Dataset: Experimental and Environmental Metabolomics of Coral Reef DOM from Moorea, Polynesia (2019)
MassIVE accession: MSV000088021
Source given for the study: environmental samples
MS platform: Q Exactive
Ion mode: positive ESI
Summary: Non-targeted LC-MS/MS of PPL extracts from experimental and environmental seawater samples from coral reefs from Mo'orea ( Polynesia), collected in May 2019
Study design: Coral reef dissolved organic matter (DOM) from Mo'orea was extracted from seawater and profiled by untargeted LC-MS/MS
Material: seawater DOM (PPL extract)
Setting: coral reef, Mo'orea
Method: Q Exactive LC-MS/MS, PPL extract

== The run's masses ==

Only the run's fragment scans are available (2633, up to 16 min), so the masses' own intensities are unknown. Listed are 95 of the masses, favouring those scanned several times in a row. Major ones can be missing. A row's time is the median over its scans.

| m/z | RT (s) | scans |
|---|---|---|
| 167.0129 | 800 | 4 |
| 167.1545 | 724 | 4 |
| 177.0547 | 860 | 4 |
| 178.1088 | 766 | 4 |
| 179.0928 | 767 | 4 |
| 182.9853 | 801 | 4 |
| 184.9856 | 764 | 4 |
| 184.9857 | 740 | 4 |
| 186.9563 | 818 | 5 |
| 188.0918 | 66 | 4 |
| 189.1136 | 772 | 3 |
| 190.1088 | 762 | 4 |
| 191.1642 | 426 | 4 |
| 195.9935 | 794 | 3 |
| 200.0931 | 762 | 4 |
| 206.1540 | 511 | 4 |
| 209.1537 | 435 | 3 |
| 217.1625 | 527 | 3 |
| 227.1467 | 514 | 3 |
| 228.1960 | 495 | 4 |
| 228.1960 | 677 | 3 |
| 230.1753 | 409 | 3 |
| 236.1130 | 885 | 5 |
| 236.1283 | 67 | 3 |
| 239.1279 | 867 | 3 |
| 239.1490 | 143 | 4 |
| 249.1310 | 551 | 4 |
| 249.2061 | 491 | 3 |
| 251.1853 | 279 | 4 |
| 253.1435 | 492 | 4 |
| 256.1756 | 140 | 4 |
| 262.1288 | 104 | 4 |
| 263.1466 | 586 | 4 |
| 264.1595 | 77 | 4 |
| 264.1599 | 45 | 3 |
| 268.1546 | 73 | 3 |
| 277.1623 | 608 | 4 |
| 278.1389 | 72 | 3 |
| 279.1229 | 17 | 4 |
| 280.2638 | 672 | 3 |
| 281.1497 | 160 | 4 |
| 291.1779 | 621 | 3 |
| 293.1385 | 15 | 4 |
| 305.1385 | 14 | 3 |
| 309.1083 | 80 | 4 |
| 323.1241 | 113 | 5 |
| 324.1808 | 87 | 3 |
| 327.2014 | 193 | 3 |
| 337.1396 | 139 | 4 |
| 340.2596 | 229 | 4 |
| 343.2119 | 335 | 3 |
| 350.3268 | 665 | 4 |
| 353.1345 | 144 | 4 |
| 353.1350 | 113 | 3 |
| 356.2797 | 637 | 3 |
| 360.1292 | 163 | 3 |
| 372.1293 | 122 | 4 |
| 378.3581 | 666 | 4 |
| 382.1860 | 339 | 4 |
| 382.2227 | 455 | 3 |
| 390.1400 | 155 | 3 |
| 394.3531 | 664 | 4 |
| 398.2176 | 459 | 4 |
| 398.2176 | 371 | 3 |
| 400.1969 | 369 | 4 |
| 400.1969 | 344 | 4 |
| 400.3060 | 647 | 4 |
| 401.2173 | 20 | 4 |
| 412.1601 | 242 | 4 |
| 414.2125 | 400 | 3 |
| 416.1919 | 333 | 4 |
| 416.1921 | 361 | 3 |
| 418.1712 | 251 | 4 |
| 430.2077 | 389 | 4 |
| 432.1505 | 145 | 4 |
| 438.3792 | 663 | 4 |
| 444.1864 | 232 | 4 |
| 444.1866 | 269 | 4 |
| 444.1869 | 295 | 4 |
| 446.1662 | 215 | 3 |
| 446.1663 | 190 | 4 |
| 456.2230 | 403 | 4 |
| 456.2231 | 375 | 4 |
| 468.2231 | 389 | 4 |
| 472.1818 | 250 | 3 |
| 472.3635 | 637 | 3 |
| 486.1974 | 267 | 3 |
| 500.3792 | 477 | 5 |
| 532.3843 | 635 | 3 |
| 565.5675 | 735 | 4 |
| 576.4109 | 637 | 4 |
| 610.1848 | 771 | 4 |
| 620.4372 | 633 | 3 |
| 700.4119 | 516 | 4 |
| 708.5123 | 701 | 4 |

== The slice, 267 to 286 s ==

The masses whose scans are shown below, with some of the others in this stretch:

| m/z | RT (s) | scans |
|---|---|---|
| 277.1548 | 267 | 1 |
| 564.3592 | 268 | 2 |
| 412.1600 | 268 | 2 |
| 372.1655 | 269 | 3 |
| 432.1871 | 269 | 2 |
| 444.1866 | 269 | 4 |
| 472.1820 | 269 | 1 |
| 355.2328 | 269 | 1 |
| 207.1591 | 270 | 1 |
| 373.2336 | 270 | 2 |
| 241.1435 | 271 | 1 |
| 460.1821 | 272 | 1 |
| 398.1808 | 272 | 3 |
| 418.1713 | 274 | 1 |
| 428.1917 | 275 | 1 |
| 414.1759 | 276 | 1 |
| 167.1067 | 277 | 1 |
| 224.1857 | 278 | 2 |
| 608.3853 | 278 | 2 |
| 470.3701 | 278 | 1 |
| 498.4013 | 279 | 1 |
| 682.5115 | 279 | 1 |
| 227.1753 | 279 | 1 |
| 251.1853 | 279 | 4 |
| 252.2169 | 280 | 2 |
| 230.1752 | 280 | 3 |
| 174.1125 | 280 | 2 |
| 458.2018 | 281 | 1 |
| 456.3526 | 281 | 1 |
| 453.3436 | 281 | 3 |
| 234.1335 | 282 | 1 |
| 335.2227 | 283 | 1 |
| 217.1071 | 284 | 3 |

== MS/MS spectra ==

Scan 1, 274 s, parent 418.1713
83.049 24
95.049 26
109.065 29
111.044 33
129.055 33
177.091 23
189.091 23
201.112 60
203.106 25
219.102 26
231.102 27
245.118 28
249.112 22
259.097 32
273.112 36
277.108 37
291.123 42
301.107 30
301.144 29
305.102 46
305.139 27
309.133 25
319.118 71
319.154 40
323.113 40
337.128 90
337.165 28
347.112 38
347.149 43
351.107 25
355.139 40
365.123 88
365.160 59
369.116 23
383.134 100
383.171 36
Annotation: Ion C18H28NO10+, likely [M+NH4]+ of C18H24O10; structure open.
Assigned peaks:
383.134 = C18H23O9+ (H2O + NH3 lost)
365.123 = C18H21O8+ (2 H2O + NH3 lost)
355.139 = C17H23O8+ (CH5NO2 lost)
351.107 = C17H19O8+
347.112 = C18H19O7+
337.128 = C17H21O7+
323.113 = C16H19O7+
319.118 = C17H19O6+
309.133 = C16H21O6+ (C2H7NO4 lost)
305.139 = C17H21O5+
305.102 = C16H17O6+
301.107 = C17H17O5+
291.123 = C16H19O5+
277.108 = C15H17O5+
273.112 = C16H17O4+
259.097 = C15H15O4+
249.112 = C14H17O4+ (C4H11NO6 lost)
245.118 = C15H17O3+
219.102 = C13H15O3+ (C5H13NO7 lost)
203.106 = C13H15O2+
201.112 = C10H17O4+
189.091 = C12H13O2+
177.091 = C11H13O2+
129.055 = C6H9O3+
111.044 = C6H7O2+
109.065 = C7H9O+
95.049 = C6H7O+
83.049 = C5H7O+

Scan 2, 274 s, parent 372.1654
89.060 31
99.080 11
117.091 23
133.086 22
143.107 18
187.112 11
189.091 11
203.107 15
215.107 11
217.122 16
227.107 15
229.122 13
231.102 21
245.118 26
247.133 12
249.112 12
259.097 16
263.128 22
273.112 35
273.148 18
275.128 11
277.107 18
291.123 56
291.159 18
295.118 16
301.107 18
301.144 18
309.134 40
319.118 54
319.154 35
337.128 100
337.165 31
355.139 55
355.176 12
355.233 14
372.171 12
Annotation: Ion C17H26NO8+, likely [M+NH4]+ of C17H22O8; structure open.
Assigned peaks:
355.139 = C17H23O8+ (NH3 lost)
337.128 = C17H21O7+ (H2O + NH3 lost)
319.118 = C17H19O6+ (2 H2O + NH3 lost)
309.134 = C16H21O6+ (CH5NO2 lost)
301.107 = C17H17O5+
295.118 = C15H19O6+ (C2H7NO2 lost)
291.123 = C16H19O5+
277.107 = C15H17O5+
275.128 = C16H19O4+
273.112 = C16H17O4+
263.128 = C15H19O4+ (C2H7NO4 lost)
259.097 = C15H15O4+
249.112 = C14H17O4+ (C3H9NO4 lost)
247.133 = C15H19O3+ (C2H7NO5 lost)
245.118 = C15H17O3+
231.102 = C14H15O3+
229.122 = C15H17O2+
227.107 = C15H15O2+
217.122 = C14H17O2+ (C3H9NO6 lost)
215.107 = C14H15O2+
203.107 = C13H15O2+ (C4H11NO6 lost)
189.091 = C12H13O2+ (C5H13NO6 lost)
187.112 = C13H15O+ (C4H11NO7 lost)
143.107 = C8H15O2+
133.086 = C6H13O3+
117.091 = C6H13O2+
99.080 = C6H11O+
89.060 = C4H9O2+

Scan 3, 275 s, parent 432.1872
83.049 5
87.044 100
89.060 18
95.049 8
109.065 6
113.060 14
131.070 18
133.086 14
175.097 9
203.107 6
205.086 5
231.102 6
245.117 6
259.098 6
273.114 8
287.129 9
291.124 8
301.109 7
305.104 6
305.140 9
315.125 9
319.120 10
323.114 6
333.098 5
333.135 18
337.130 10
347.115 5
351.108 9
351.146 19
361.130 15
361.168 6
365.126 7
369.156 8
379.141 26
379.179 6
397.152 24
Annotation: Ion C19H30NO10+, likely [M+NH4]+ of C19H26O10; structure open.
Assigned peaks:
351.108 = C17H19O8+
333.098 = C17H17O7+
231.102 = C14H15O3+
205.086 = C12H13O3+
203.107 = C13H15O2+
175.097 = C8H15O4+
133.086 = C6H13O3+
131.070 = C6H11O3+
113.060 = C6H9O2+
109.065 = C7H9O+
95.049 = C6H7O+
89.060 = C4H9O2+
87.044 = C4H7O2+
83.049 = C5H7O+

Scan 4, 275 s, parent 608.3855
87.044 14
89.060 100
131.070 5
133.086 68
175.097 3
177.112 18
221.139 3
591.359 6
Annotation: [M+NH4]+ of C26H54O14. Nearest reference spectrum HO-PEG13-OH, OCCOCCOCCOCCOCCOCCOCCOCCOCCOCCOCCOCCOCCO; the fit is partial, so an isomer is as likely.
Assigned peaks:
221.139 = C10H21O5+
177.112 = C8H17O4+
133.086 = C6H13O3+
89.060 = C4H9O2+
87.044 = C4H7O2+

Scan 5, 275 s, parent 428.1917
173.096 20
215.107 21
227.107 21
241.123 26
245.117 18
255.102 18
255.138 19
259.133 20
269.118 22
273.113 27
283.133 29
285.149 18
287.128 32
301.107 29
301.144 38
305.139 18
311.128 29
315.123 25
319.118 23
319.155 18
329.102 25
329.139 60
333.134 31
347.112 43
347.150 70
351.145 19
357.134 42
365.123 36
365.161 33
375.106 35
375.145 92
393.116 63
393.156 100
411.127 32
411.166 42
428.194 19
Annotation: Ion C20H30NO9+, likely [M+NH4]+ of C20H26O9; structure open.
Assigned peaks:
428.194 = C20H30NO9+ precursor
411.166 = C20H27O9+ (NH3 lost)
393.156 = C20H25O8+ (H2O + NH3 lost)
375.145 = C20H23O7+ (2 H2O + NH3 lost)
365.161 = C19H25O7+ (CH5NO2 lost)
365.123 = C18H21O8+
357.134 = C20H21O6+
351.145 = C18H23O7+ (C2H7NO2 lost)
347.150 = C19H23O6+
347.112 = C18H19O7+
333.134 = C18H21O6+
329.139 = C19H21O5+
329.102 = C18H17O6+
319.155 = C18H23O5+ (C2H7NO4 lost)
319.118 = C17H19O6+
315.123 = C18H19O5+
311.128 = C19H19O4+
305.139 = C17H21O5+ (C3H9NO4 lost)
301.144 = C18H21O4+
301.107 = C17H17O5+
287.128 = C17H19O4+
285.149 = C18H21O3+
283.133 = C18H19O3+
269.118 = C17H17O3+
259.133 = C16H19O3+ (C4H11NO6 lost)
255.138 = C17H19O2+
245.117 = C15H17O3+ (C5H13NO6 lost)
227.107 = C15H15O2+
215.107 = C14H15O2+
173.096 = C12H13O+

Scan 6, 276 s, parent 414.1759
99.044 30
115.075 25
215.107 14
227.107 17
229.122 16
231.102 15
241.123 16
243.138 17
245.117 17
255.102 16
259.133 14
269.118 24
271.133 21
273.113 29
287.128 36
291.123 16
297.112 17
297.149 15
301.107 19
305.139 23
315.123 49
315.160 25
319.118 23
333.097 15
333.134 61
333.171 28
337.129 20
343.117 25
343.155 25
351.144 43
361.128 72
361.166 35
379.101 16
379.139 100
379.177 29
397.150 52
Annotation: Ion C19H28NO9+, likely [M+NH4]+ of C19H24O9; structure open.
Assigned peaks:
397.150 = C19H25O9+ (NH3 lost)
379.139 = C19H23O8+ (H2O + NH3 lost)
361.128 = C19H21O7+ (2 H2O + NH3 lost)
351.144 = C18H23O7+ (CH5NO2 lost)
343.117 = C19H19O6+
337.129 = C17H21O7+ (C2H7NO2 lost)
333.134 = C18H21O6+
333.097 = C17H17O7+
319.118 = C17H19O6+
315.123 = C18H19O5+
305.139 = C17H21O5+ (C2H7NO4 lost)
301.107 = C17H17O5+
297.112 = C18H17O4+
291.123 = C16H19O5+ (C3H9NO4 lost)
287.128 = C17H19O4+
273.113 = C16H17O4+
271.133 = C17H19O3+
269.118 = C17H17O3+
259.133 = C16H19O3+ (C3H9NO6 lost)
255.102 = C16H15O3+
245.117 = C15H17O3+ (C4H11NO6 lost)
243.138 = C16H19O2+ (C3H9NO7 lost)
241.123 = C16H17O2+
231.102 = C14H15O3+ (C5H13NO6 lost)
229.122 = C15H17O2+ (C4H11NO7 lost)
227.107 = C15H15O2+
215.107 = C14H15O2+ (C5H13NO7 lost)
115.075 = C6H11O2+
99.044 = C5H7O2+

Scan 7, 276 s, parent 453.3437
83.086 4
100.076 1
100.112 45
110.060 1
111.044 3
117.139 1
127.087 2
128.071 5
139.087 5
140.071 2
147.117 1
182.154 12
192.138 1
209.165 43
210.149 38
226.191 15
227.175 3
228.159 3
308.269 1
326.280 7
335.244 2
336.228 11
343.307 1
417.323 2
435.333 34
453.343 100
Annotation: The ion is C24H45N4O4+.
Assigned peaks:
453.343 = C24H45N4O4+ precursor
435.333 = C24H43N4O3+ (H2O lost)
417.323 = C24H41N4O2+ (2 H2O lost)
336.228 = C18H30N3O3+ (C6H15NO lost)
326.280 = C18H36N3O2+ (C6H9NO2 lost)
228.159 = C12H22NO3+
227.175 = C12H23N2O2+
226.191 = C12H24N3O+
210.149 = C12H20NO2+
209.165 = C12H21N2O+
182.154 = C11H20NO+
140.071 = C7H10NO2+
139.087 = C7H11N2O+
128.071 = C6H10NO2+
127.087 = C6H11N2O+
111.044 = C6H7O2+
100.112 = C6H14N+
83.086 = C6H11+

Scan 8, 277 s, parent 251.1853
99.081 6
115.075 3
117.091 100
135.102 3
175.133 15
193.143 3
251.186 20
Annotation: Ion C12H27O5+, likely [M+H]+ of C12H26O5; structure open.
Assigned peaks:
251.186 = C12H27O5+ precursor
175.133 = C9H19O3+ (C3H8O2 lost)
117.091 = C6H13O2+ (C6H14O3 lost)
99.081 = C6H11O+
Chance of each structure for C12H26O5 [M+H]+:
CC(O)COCC(C)OC(C)COCC(C)O: 0.29
Tetrapropylene glycol, CC(O)COC(C)COC(C)COC(C)CO: 0.18
CC(O)COC(C)COCC(C)OCC(C)O: 0.17
1-[2-[2-(2-hydroxypropoxy)propoxy]propoxy]propan-2-ol, CC(O)COCC(C)OCC(C)OCC(C)O: 0.09
3-[3-[3-(3-hydroxypropoxy)propoxy]propoxy]propan-1-ol, OCCCOCCCOCCCOCCCO: 0.09
not listed: 0.18

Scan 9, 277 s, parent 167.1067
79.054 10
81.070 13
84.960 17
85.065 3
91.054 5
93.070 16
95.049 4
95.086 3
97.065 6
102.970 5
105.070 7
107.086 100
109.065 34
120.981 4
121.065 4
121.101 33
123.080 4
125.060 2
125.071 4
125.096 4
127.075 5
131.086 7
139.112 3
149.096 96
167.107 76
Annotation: The ion is C10H15O2+.
Assigned peaks:
167.107 = C10H15O2+ precursor
149.096 = C10H13O+ (H2O lost)
131.086 = C10H11+ (2 H2O lost)
127.075 = C7H11O2+ (C3H4 lost)
125.096 = C8H13O+ (C2H2O lost)
123.080 = C8H11O+ (C2H4O lost)
121.101 = C9H13+ (CH2O2 lost)
109.065 = C7H9O+ (C3H6O lost)
107.086 = C8H11+ (C2H4O2 lost)
105.070 = C8H9+ (C2H6O2 lost)
97.065 = C6H9O+ (C4H6O lost)
93.070 = C7H9+ (C3H6O2 lost)
91.054 = C7H7+ (C3H8O2 lost)
81.070 = C6H9+ (C4H6O2 lost)
79.054 = C6H7+ (C4H8O2 lost)

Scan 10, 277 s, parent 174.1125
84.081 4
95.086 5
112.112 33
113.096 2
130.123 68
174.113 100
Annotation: The ion is C8H16NO3+. Possibly formed in the source.
Assigned peaks:
174.113 = C8H16NO3+ precursor
130.123 = C7H16NO+ (CO2 lost)
112.112 = C7H14N+ (CH2O3 lost)
95.086 = C7H11+ (CH5NO3 lost)
84.081 = C5H10N+ (C3H6O3 lost)

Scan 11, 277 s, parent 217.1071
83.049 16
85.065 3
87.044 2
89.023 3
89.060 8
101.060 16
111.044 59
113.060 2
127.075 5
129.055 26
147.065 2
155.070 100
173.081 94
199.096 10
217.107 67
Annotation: The ion is C10H17O5+.
Assigned peaks:
217.107 = C10H17O5+ precursor
199.096 = C10H15O4+ (H2O lost)
173.081 = C8H13O4+ (C2H4O lost)
155.070 = C8H11O3+ (C2H6O2 lost)
129.055 = C6H9O3+ (C4H8O2 lost)
127.075 = C7H11O2+ (C3H6O3 lost)
111.044 = C6H7O2+ (C4H10O3 lost)
101.060 = C5H9O2+ (C5H8O3 lost)
89.060 = C4H9O2+ (C6H8O3 lost)
83.049 = C5H7O+ (C5H10O4 lost)

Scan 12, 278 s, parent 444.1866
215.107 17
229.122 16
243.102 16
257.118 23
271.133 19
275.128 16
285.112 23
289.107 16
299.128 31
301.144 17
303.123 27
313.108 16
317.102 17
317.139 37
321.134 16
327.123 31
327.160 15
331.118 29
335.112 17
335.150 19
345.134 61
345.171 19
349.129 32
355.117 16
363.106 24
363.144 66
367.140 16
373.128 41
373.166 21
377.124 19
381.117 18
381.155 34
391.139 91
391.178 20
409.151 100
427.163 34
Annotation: Ion C20H30NO10+, likely [M+NH4]+ of C20H26O10; structure open.
Assigned peaks:
409.151 = C20H25O9+ (H2O + NH3 lost)
391.139 = C20H23O8+ (2 H2O + NH3 lost)
381.155 = C19H25O8+ (CH5NO2 lost)
377.124 = C19H21O8+
373.128 = C20H21O7+
367.140 = C18H23O8+ (C2H7NO2 lost)
363.144 = C19H23O7+
355.117 = C20H19O6+
349.129 = C18H21O7+
345.134 = C19H21O6+
335.150 = C18H23O6+ (C2H7NO4 lost)
335.112 = C17H19O7+
331.118 = C18H19O6+
327.123 = C19H19O5+
321.134 = C17H21O6+ (C3H9NO4 lost)
317.139 = C18H21O5+
317.102 = C17H17O6+
313.108 = C18H17O5+
303.123 = C17H19O5+
301.144 = C18H21O4+
299.128 = C18H19O4+
285.112 = C17H17O4+
275.128 = C16H19O4+ (C4H11NO6 lost)
271.133 = C17H19O3+
243.102 = C15H15O3+
229.122 = C15H17O2+
215.107 = C14H15O2+

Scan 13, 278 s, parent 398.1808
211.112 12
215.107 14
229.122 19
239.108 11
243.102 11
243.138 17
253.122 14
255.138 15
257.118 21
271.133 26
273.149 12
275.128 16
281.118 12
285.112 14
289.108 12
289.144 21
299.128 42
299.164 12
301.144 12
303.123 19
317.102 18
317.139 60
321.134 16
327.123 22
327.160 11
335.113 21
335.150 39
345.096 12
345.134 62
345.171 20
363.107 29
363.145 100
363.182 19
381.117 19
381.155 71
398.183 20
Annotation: Ion C19H28NO8+, likely [M+NH4]+ of C19H24O8; structure open.
Assigned peaks:
398.183 = C19H28NO8+ precursor
381.155 = C19H25O8+ (NH3 lost)
363.145 = C19H23O7+ (H2O + NH3 lost)
345.134 = C19H21O6+ (2 H2O + NH3 lost)
335.150 = C18H23O6+ (CH5NO2 lost)
335.113 = C17H19O7+
327.123 = C19H19O5+
321.134 = C17H21O6+ (C2H7NO2 lost)
317.139 = C18H21O5+
317.102 = C17H17O6+
303.123 = C17H19O5+
301.144 = C18H21O4+
299.128 = C18H19O4+
289.144 = C17H21O4+ (C2H7NO4 lost)
289.108 = C16H17O5+
285.112 = C17H17O4+
281.118 = C18H17O3+
275.128 = C16H19O4+ (C3H9NO4 lost)
273.149 = C17H21O3+ (C2H7NO5 lost)
271.133 = C17H19O3+
257.118 = C16H17O3+
255.138 = C17H19O2+
253.122 = C17H17O2+
243.138 = C16H19O2+ (C3H9NO6 lost)
239.108 = C16H15O2+
229.122 = C15H17O2+ (C4H11NO6 lost)
215.107 = C14H15O2+ (C5H13NO6 lost)
211.112 = C15H15O+

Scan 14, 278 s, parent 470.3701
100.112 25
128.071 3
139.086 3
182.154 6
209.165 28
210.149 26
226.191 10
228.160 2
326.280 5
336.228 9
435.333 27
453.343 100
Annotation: [M+NH4]+ of C24H44N4O4; best candidate, uncertain: O=C1CCCCC(=O)NCCCCCCNC(=O)CCCCC(=O)NCCCCCCN1. Likely class: Lactams.
Assigned peaks:
453.343 = C24H45N4O4+ (NH3 lost)
435.333 = C24H43N4O3+ (H2O + NH3 lost)
326.280 = C18H36N3O2+ (C6H12N2O2 lost)
226.191 = C12H24N3O+
210.149 = C12H20NO2+
209.165 = C12H21N2O+
182.154 = C11H20NO+
100.112 = C6H14N+
Chance of each structure for C24H44N4O4 [M+NH4]+:
O=C1CCCCC(=O)NCCCCCCNC(=O)CCCCC(=O)NCCCCCCN1: 0.68
not listed: 0.32

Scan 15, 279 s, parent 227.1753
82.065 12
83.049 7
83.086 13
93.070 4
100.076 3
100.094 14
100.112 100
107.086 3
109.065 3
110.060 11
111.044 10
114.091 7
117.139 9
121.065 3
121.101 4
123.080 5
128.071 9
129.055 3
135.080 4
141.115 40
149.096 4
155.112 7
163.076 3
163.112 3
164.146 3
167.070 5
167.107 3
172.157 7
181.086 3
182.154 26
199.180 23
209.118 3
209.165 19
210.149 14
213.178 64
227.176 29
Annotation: The ion is C12H23N2O2+.
Assigned peaks:
227.176 = C12H23N2O2+ precursor
210.149 = C12H20NO2+ (NH3 lost)
209.165 = C12H21N2O+ (H2O lost)
199.180 = C11H23N2O+ (CO lost)
182.154 = C11H20NO+ (CH3NO lost)
128.071 = C6H10NO2+ (C6H13N lost)
123.080 = C8H11O+ (C4H12N2O lost)
117.139 = C6H17N2+ (C6H6O2 lost)
114.091 = C6H12NO+ (C6H11NO lost)
111.044 = C6H7O2+ (C6H16N2 lost)
110.060 = C6H8NO+ (C6H15NO lost)
100.112 = C6H14N+ (C6H9NO2 lost)
83.086 = C6H11+ (C6H12N2O2 lost)
83.049 = C5H7O+ (C7H16N2O lost)
82.065 = C5H8N+ (C7H15NO2 lost)

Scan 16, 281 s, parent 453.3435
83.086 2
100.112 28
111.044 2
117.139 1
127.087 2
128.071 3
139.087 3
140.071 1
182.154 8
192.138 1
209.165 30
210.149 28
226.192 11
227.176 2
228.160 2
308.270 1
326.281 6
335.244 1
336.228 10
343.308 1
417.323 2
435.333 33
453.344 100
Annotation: Comes out with scan 14, and together they fit one molecule, C24H44N4O4, as [M+NH4]+ there and [M+H]+ here. So this ion is probably C24H45N4O4+.
Assigned peaks:
453.344 = C24H45N4O4+ precursor
435.333 = C24H43N4O3+ (H2O lost)
417.323 = C24H41N4O2+ (2 H2O lost)
336.228 = C18H30N3O3+ (C6H15NO lost)
335.244 = C18H31N4O2+ (C6H14O2 lost)
326.281 = C18H36N3O2+ (C6H9NO2 lost)
228.160 = C12H22NO3+
227.176 = C12H23N2O2+
226.192 = C12H24N3O+
210.149 = C12H20NO2+
209.165 = C12H21N2O+
182.154 = C11H20NO+
139.087 = C7H11N2O+
128.071 = C6H10NO2+
127.087 = C6H11N2O+
111.044 = C6H7O2+
100.112 = C6H14N+
83.086 = C6H11+

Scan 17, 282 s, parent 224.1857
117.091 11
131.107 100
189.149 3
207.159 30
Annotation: Ion C10H26NO4+, likely [M+NH4]+ of C10H22O4; structure open.
Assigned peaks:
207.159 = C10H23O4+ (NH3 lost)
131.107 = C7H15O2+
117.091 = C6H13O2+
Chance of each structure for C10H22O4 [M+NH4]+:
COCC(C)OCC(C)OCC(C)O: 0.08
3-[3-(3-methoxypropoxy)propoxy]propan-1-ol, COCCCOCCCOCCCO: 0.07
1-[1-(2-methoxypropoxy)propan-2-yloxy]propan-2-ol, COC(C)COCC(C)OCC(C)O: 0.07
1-[2-(2-methoxypropoxy)propoxy]propan-2-ol, COC(C)COC(C)COCC(C)O: 0.03
not listed: 0.75

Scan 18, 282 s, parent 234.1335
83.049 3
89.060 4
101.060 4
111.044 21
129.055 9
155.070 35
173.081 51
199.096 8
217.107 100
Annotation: The ion is C10H20NO5+.
Assigned peaks:
217.107 = C10H17O5+ (NH3 lost)
199.096 = C10H15O4+ (H2O + NH3 lost)
173.081 = C8H13O4+ (C2H7NO lost)
155.070 = C8H11O3+
129.055 = C6H9O3+ (C4H11NO2 lost)
111.044 = C6H7O2+
101.060 = C5H9O2+ (C5H11NO3 lost)

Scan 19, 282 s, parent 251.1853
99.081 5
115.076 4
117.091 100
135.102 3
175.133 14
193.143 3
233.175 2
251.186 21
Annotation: Ion C12H27O5+, likely [M+H]+ of C12H26O5; structure open. Likely class: Organooxygen compounds.
Assigned peaks:
251.186 = C12H27O5+ precursor
175.133 = C9H19O3+ (C3H8O2 lost)
117.091 = C6H13O2+ (C6H14O3 lost)
115.076 = C6H11O2+
99.081 = C6H11O+
Chance of each structure for C12H26O5 [M+H]+:
CC(O)COCC(C)OC(C)COCC(C)O: 0.29
Tetrapropylene glycol, CC(O)COC(C)COC(C)COC(C)CO: 0.18
CC(O)COC(C)COCC(C)OCC(C)O: 0.17
1-[2-[2-(2-hydroxypropoxy)propoxy]propoxy]propan-2-ol, CC(O)COCC(C)OCC(C)OCC(C)O: 0.09
3-[3-[3-(3-hydroxypropoxy)propoxy]propoxy]propan-1-ol, OCCCOCCCOCCCOCCCO: 0.09
not listed: 0.18

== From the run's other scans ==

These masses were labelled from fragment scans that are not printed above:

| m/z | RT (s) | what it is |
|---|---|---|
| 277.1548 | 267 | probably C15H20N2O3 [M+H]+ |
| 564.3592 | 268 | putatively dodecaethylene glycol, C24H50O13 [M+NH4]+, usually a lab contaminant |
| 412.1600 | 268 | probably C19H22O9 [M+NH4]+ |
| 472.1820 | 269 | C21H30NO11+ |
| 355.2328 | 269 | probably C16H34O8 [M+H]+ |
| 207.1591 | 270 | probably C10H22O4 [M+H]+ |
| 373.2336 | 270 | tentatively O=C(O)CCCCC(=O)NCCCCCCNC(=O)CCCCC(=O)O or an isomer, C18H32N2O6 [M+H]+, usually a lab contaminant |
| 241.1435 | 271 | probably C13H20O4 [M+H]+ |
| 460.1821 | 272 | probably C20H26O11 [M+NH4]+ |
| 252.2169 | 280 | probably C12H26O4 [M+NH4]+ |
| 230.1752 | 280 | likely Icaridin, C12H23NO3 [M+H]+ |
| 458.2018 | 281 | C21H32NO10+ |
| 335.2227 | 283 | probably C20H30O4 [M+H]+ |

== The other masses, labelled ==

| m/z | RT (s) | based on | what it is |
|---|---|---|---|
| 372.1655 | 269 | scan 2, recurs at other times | probably C17H22O8 [M+NH4]+ (perhaps background, or a peak's tail) |
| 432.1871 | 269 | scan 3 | probably C19H26O10 [M+NH4]+ |
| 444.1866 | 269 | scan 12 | probably C20H26O10 [M+NH4]+ |
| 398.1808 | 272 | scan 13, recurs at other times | probably C19H24O8 [M+NH4]+ (perhaps background, or a peak's tail) |
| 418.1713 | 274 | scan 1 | probably C18H24O10 [M+NH4]+ |
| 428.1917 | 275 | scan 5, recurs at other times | probably C20H26O9 [M+NH4]+ (perhaps background, or a peak's tail) |
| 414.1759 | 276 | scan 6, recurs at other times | probably C19H24O9 [M+NH4]+ (perhaps background, or a peak's tail) |
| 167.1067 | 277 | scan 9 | C10H15O2+ |
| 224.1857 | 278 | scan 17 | probably C10H22O4 [M+NH4]+ |
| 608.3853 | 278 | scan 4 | tentatively HO-PEG13-OH or an isomer, C26H54O14 [M+NH4]+, usually a lab contaminant |
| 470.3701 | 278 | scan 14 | tentatively O=C1CCCCC(=O)NCCCCCCNC(=O)CCCCC(=O)NCCCCCCN1, C24H44N4O4 [M+NH4]+, usually a lab contaminant |
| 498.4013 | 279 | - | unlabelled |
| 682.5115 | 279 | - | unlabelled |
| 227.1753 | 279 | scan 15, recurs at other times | C12H23N2O2+ (perhaps background, or a peak's tail) |
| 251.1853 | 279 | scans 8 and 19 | probably C12H26O5 [M+H]+ |
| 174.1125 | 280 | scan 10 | C8H16NO3+ |
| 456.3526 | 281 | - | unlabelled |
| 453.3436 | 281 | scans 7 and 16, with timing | probably [M+H]+ of the molecule that gives 470.3701 (tentatively O=C1CCCCC(=O)NCCCCCCNC(=O)CCCCC(=O)NCCCCCCN1), usually a lab contaminant |
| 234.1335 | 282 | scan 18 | C10H20NO5+ |
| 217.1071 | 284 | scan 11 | C10H17O5+ |

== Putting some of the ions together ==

- At 278 s, 2 masses probably come from one molecule, tentatively O=C1CCCCC(=O)NCCCCCCNC(=O)CCCCC(=O)NCCCCCCN1 (C24H44N4O4), usually a lab contaminant: 470.3701 [M+NH4]+ and 453.3436 [M+H]+.